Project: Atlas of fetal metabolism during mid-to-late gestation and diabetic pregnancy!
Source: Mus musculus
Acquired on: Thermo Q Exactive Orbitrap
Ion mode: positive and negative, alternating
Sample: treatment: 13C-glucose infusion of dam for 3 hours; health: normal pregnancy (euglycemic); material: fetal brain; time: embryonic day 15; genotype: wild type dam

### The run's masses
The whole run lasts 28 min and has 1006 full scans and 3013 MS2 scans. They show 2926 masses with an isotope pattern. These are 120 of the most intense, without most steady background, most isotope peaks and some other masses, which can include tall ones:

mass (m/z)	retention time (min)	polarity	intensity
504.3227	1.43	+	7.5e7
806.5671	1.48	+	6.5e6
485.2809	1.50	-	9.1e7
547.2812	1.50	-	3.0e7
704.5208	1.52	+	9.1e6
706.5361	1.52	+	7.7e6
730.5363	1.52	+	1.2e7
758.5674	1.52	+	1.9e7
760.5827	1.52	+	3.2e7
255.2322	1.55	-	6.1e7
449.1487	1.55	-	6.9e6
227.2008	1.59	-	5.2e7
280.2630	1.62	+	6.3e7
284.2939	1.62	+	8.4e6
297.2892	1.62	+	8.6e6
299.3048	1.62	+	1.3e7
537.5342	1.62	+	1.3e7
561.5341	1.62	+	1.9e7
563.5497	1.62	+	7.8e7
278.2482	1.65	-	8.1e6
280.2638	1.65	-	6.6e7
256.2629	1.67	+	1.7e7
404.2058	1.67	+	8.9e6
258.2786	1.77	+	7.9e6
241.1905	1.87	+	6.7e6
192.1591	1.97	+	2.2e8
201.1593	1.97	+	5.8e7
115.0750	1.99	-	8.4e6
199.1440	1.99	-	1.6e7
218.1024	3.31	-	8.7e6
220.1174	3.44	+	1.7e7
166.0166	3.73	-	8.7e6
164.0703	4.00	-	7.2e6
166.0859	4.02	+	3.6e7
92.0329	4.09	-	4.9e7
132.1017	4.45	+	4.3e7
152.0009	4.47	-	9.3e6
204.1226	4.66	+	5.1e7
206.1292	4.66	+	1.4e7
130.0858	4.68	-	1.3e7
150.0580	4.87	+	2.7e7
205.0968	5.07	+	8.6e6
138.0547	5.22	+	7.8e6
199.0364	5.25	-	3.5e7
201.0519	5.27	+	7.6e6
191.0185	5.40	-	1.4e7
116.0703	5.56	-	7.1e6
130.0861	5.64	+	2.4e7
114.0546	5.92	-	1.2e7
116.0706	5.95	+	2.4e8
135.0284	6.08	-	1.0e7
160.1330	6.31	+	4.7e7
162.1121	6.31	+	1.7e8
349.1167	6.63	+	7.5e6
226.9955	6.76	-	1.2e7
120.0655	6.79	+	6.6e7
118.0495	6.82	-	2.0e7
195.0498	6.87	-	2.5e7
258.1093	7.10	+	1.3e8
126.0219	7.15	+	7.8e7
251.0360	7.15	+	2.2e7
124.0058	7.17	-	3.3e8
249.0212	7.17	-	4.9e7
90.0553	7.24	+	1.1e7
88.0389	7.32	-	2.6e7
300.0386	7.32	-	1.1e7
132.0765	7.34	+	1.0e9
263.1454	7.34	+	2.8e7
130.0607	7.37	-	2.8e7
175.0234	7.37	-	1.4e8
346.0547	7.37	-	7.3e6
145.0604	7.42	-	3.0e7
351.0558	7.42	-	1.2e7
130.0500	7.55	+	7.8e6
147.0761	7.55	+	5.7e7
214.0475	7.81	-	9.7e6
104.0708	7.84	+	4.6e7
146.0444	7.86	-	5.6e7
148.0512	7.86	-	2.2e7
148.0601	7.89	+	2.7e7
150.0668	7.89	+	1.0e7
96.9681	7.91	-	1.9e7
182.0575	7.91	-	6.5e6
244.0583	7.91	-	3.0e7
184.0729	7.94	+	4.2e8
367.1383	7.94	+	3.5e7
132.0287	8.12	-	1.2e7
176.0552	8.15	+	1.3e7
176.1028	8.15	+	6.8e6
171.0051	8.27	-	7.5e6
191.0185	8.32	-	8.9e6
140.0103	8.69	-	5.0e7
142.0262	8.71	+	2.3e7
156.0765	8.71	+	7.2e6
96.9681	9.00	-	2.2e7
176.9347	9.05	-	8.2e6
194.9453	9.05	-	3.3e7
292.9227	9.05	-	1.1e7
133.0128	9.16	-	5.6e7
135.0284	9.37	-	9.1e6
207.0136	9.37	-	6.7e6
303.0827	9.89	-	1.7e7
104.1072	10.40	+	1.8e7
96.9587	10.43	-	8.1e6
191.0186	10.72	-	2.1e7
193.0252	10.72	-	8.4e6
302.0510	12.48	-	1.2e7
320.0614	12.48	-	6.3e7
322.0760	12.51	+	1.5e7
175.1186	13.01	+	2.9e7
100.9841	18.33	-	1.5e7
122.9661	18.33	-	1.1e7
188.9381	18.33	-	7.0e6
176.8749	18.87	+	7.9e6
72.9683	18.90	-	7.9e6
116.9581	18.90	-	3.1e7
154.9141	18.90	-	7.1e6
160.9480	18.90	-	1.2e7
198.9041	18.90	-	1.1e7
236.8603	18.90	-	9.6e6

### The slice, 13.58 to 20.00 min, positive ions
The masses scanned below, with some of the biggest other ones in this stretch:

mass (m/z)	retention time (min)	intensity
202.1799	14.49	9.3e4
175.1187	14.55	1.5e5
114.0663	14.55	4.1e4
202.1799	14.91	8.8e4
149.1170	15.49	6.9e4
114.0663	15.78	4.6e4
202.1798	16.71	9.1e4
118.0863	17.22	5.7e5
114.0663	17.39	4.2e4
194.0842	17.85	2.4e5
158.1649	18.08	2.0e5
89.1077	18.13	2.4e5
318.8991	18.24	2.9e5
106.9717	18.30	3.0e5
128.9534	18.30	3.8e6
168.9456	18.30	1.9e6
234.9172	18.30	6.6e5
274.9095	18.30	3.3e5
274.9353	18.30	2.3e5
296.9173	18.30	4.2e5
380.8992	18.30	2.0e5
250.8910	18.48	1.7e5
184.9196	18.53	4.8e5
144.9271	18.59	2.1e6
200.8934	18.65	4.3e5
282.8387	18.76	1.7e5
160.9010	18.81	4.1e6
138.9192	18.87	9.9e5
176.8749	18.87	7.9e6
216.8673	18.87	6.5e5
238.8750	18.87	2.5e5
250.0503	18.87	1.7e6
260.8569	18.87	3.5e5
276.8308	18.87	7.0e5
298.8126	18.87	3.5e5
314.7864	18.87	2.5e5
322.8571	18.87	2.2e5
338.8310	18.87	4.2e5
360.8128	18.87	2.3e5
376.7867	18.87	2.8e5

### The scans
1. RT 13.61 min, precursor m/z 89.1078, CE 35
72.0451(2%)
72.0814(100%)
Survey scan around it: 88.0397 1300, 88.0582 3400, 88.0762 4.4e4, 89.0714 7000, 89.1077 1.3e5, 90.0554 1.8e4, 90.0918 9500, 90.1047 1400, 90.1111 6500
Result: [M+H]+ of C4H12N2, probably Putrescine, NCCCCN. Class: Organonitrogen compounds.
Ranked candidates for C4H12N2 [M+H]+:
  Putrescine, NCCCCN: 90%
  not listed: 10%
Peak formulas, by exact mass:
  72.0814 C4H10N+

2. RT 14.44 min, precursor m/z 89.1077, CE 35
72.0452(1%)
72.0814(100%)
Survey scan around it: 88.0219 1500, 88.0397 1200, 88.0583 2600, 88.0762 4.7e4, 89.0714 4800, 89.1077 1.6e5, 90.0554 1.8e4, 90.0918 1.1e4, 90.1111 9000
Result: [M+H]+ of C4H12N2, probably Putrescine, NCCCCN. Class: Organonitrogen compounds.
Ranked candidates for C4H12N2 [M+H]+:
  Putrescine, NCCCCN: 90%
  not listed: 10%
Peak formulas, by exact mass:
  72.0814 C4H10N+

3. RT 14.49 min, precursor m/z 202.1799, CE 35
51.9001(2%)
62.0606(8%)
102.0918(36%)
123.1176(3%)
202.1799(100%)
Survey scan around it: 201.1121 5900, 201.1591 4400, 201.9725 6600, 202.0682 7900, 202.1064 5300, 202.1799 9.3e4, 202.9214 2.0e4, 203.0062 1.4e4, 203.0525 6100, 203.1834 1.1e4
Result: [M+H]+ of C11H23NO2, probably 4-Hydroxy-1-(2-hydroxyethyl)-2,2,6,6-tetramethylpiperidine, CC1(C)CC(O)CC(C)(C)N1CCO.
Ranked candidates for C11H23NO2 [M+H]+:
  4-Hydroxy-1-(2-hydroxyethyl)-2,2,6,6-tetramethylpiperidine, CC1(C)CC(O)CC(C)(C)N1CCO: 78%
  1-(2-hydroxyethyl)-2,2,5,6-tetramethylpiperidin-4-ol, CC1C(O)CC(C)(C)N(CCO)C1C: 4%
  1-(2-hydroxyethyl)-2,2,5,5-tetramethylpiperidin-4-ol, CC1(C)CN(CCO)C(C)(C)CC1O: 4%
  not listed: 14%
Peak formulas, by exact mass:
  62.0606 C2H8NO+
  102.0918 C5H12NO+
  123.1176 C9H15+
  202.1799 C11H24NO2+ (precursor)

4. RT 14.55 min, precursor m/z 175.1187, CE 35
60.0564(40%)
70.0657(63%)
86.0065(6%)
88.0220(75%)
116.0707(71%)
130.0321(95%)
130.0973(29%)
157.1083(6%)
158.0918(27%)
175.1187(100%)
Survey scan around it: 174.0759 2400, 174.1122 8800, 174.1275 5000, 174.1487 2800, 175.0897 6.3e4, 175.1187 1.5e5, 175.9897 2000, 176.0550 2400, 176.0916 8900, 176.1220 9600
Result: [M+H]+ of C6H14N4O2, probably Arginine, NC(N)=NCCCC(N)C(=O)O. Class: Carboxylic acids and derivatives.
Ranked candidates for C6H14N4O2 [M+H]+:
  Arginine, NC(N)=NCCCC(N)C(=O)O: 89%
  not listed: 11%
Peak formulas, by exact mass:
  70.0657 C4H8N+
  116.0707 C5H10NO2+
  130.0973 C5H12N3O+
  157.1083 C6H13N4O+
  158.0918 C6H12N3O2+
  175.1187 C6H15N4O2+ (precursor)

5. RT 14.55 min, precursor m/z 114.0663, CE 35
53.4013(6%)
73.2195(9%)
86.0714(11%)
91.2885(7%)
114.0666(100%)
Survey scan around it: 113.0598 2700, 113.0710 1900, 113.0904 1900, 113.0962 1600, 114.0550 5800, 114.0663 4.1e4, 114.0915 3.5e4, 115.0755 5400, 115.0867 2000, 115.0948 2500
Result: Ion formula C4H8N3O+; adduct and structure open. This scan alone may not settle the call. The spectrum may be mixed.

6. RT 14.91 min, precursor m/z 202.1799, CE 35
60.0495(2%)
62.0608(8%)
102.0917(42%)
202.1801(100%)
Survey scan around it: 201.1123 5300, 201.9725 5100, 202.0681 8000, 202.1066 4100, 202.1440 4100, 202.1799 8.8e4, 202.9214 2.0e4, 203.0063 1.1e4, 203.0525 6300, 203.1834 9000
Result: Ion formula C11H24NO2+; adduct and structure open.
Ranked candidates for C11H23NO2 [M+H]+:
  4-Hydroxy-1-(2-hydroxyethyl)-2,2,6,6-tetramethylpiperidine, CC1(C)CC(O)CC(C)(C)N1CCO: 23%
  not listed: 77%
Peak formulas, by exact mass:
  62.0608 C2H8NO+
  102.0917 C5H12NO+
  202.1801 C11H24NO2+ (precursor)

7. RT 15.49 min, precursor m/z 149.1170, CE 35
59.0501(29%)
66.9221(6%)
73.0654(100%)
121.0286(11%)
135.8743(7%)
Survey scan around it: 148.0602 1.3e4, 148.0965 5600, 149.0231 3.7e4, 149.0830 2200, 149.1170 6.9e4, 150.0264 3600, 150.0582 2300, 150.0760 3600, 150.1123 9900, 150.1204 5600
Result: Ion formula C7H17O3+; adduct and structure open. This scan alone may not settle the call.
Peak formulas, by exact mass:
  59.0501 C3H7O+
  73.0654 C4H9O+

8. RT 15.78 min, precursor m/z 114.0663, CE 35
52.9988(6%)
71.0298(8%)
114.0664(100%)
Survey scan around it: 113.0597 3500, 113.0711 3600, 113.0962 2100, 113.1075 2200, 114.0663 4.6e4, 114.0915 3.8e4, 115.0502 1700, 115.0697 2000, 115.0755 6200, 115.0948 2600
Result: Best ion formula, uncertain: C4H8N3O+. Another ion of the same compound would help confirm this.

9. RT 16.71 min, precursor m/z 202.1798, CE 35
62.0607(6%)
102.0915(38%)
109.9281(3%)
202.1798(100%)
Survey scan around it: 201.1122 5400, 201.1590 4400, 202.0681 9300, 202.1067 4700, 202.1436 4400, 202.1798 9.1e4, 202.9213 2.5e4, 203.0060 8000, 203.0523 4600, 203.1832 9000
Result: Ion formula C11H24NO2+; adduct and structure open.
Ranked candidates for C11H23NO2 [M+H]+:
  4-Hydroxy-1-(2-hydroxyethyl)-2,2,6,6-tetramethylpiperidine, CC1(C)CC(O)CC(C)(C)N1CCO: 24%
  not listed: 76%
Peak formulas, by exact mass:
  62.0607 C2H8NO+
  102.0915 C5H12NO+
  202.1798 C11H24NO2+ (precursor)

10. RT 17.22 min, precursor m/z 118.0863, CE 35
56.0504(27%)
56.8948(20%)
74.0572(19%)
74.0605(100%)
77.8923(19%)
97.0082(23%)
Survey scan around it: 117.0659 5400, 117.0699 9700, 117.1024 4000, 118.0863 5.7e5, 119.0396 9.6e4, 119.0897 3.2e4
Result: Best ion formula, uncertain: C5H12NO2+.
Peak formulas, by exact mass:
  56.0504 C3H6N+
  74.0605 C3H8NO+

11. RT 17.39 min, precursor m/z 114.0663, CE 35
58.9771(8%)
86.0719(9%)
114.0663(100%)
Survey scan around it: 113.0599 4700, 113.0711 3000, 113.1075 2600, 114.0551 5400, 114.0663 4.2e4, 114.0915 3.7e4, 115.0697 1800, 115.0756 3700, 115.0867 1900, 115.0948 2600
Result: Likely formula C4H7N3O ([M+H]+, ion C4H8N3O+). This scan alone may not settle the call. The spectrum may be mixed.
Ranked candidates:
  Creatinine, CN1CC(=O)NC1=N as [M+H]+: 26%
  Creatine, CN(CC(=O)O)C(=N)N as [M+H-H2O]+: 11%
  not listed: 63%
Peak formulas, by exact mass:
  86.0719 C3H8N3+
  114.0663 C4H8N3O+ (precursor)

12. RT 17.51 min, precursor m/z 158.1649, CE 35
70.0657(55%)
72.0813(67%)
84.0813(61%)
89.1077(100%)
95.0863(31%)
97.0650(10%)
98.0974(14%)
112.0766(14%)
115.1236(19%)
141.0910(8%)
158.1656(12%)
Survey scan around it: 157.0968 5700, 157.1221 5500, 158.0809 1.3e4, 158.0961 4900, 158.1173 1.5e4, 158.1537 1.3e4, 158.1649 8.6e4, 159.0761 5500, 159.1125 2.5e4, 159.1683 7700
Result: Likely formula C8H19N3 ([M+H]+, ion C8H20N3+). Class: Organonitrogen compounds.
Ranked candidates for C8H19N3 [M+H]+:
  NCC=CCNCCCCN (in silico): 15%
  CNCCCNCC=CCN (in silico): 3%
  not listed: 82%
Peak formulas, by exact mass:
  70.0657 C4H8N+
  72.0813 C4H10N+
  84.0813 C5H10N+
  89.1077 C4H13N2+
  98.0974 C6H12N+
  115.1236 C6H15N2+
  158.1656 C8H20N3+ (precursor)

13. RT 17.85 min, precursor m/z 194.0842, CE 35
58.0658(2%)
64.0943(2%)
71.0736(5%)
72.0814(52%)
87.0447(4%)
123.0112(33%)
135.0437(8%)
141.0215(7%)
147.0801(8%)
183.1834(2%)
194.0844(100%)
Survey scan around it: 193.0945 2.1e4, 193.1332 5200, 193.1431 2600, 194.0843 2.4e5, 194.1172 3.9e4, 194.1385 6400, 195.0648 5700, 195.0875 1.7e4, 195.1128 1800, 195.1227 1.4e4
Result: Best ion formula, uncertain: C7H16NO3S+.
Peak formulas, by exact mass:
  72.0814 C4H10N+
  87.0447 C4H7O2+
  123.0112 C3H7O3S+
  194.0844 C7H16NO3S+ (precursor)

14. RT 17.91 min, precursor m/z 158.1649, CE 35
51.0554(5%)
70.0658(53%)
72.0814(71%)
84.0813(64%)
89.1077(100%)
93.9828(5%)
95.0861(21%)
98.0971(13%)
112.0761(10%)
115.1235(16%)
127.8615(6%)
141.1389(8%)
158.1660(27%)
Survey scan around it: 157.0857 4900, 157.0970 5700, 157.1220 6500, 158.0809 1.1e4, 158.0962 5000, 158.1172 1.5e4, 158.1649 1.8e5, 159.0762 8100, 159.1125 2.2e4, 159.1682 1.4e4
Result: Likely formula C8H19N3 ([M+H]+, ion C8H20N3+). Class: Organonitrogen compounds.
Ranked candidates for C8H19N3 [M+H]+:
  NCC=CCNCCCCN (in silico): 15%
  CNCCCNCC=CCN (in silico): 3%
  not listed: 82%
Peak formulas, by exact mass:
  70.0658 C4H8N+
  72.0814 C4H10N+
  84.0813 C5H10N+
  89.1077 C4H13N2+
  98.0971 C6H12N+
  115.1235 C6H15N2+
  141.1389 C8H17N2+
  158.1660 C8H20N3+ (precursor)

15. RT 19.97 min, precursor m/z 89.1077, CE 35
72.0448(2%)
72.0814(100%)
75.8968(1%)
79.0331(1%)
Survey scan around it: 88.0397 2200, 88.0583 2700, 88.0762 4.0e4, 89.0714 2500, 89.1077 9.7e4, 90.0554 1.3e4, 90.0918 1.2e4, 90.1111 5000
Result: Likely formula C4H12N2 ([M+H]+, ion C4H13N2+). Class: Organonitrogen compounds.
Ranked candidates for C4H12N2 [M+H]+:
  Putrescine, NCCCCN: 8%
  1,1-Dimethylethylenediamine, CN(C)CCN: 5%
  N'-methylpropane-1,3-diamine, CNCCCN: 4%
  N-Ethylethylenediamine, CCNCCN: 3%
  not listed: 80%
Peak formulas, by exact mass:
  72.0814 C4H10N+

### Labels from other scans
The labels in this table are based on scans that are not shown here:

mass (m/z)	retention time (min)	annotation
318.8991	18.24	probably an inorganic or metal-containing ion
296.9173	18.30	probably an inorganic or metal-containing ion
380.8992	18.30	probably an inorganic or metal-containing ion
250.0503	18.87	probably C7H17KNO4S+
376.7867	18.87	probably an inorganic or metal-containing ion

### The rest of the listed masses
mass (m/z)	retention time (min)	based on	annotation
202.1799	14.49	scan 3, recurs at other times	likely 4-Hydroxy-1-(2-hydroxyethyl)-2,2,6,6-tetramethylpiperidine, C11H23NO2 [M+H]+, usually a lab contaminant (perhaps background, or a peak's tail)
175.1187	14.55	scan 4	likely Arginine, C6H14N4O2 [M+H]+
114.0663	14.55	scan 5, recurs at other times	probably C4H8N3O+ (the spectrum may be mixed) (perhaps background, or a peak's tail)
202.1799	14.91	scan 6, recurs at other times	C11H24NO2+ (perhaps background, or a peak's tail)
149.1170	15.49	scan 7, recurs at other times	probably C7H17O3+ (perhaps background, or a peak's tail)
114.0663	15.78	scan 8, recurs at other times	tentatively C4H8N3O+ (perhaps background, or a peak's tail)
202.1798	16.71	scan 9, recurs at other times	C11H24NO2+ (perhaps background, or a peak's tail)
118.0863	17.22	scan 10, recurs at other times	tentatively C5H12NO2+ (perhaps background, or a peak's tail)
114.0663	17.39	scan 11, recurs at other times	probably C4H7N3O [M+H]+ (the spectrum may be mixed) (perhaps background, or a peak's tail)
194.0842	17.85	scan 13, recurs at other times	tentatively C7H16NO3S+ (perhaps background, or a peak's tail)
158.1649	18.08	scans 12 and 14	probably C8H19N3 [M+H]+
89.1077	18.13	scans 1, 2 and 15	likely Putrescine, C4H12N2 [M+H]+
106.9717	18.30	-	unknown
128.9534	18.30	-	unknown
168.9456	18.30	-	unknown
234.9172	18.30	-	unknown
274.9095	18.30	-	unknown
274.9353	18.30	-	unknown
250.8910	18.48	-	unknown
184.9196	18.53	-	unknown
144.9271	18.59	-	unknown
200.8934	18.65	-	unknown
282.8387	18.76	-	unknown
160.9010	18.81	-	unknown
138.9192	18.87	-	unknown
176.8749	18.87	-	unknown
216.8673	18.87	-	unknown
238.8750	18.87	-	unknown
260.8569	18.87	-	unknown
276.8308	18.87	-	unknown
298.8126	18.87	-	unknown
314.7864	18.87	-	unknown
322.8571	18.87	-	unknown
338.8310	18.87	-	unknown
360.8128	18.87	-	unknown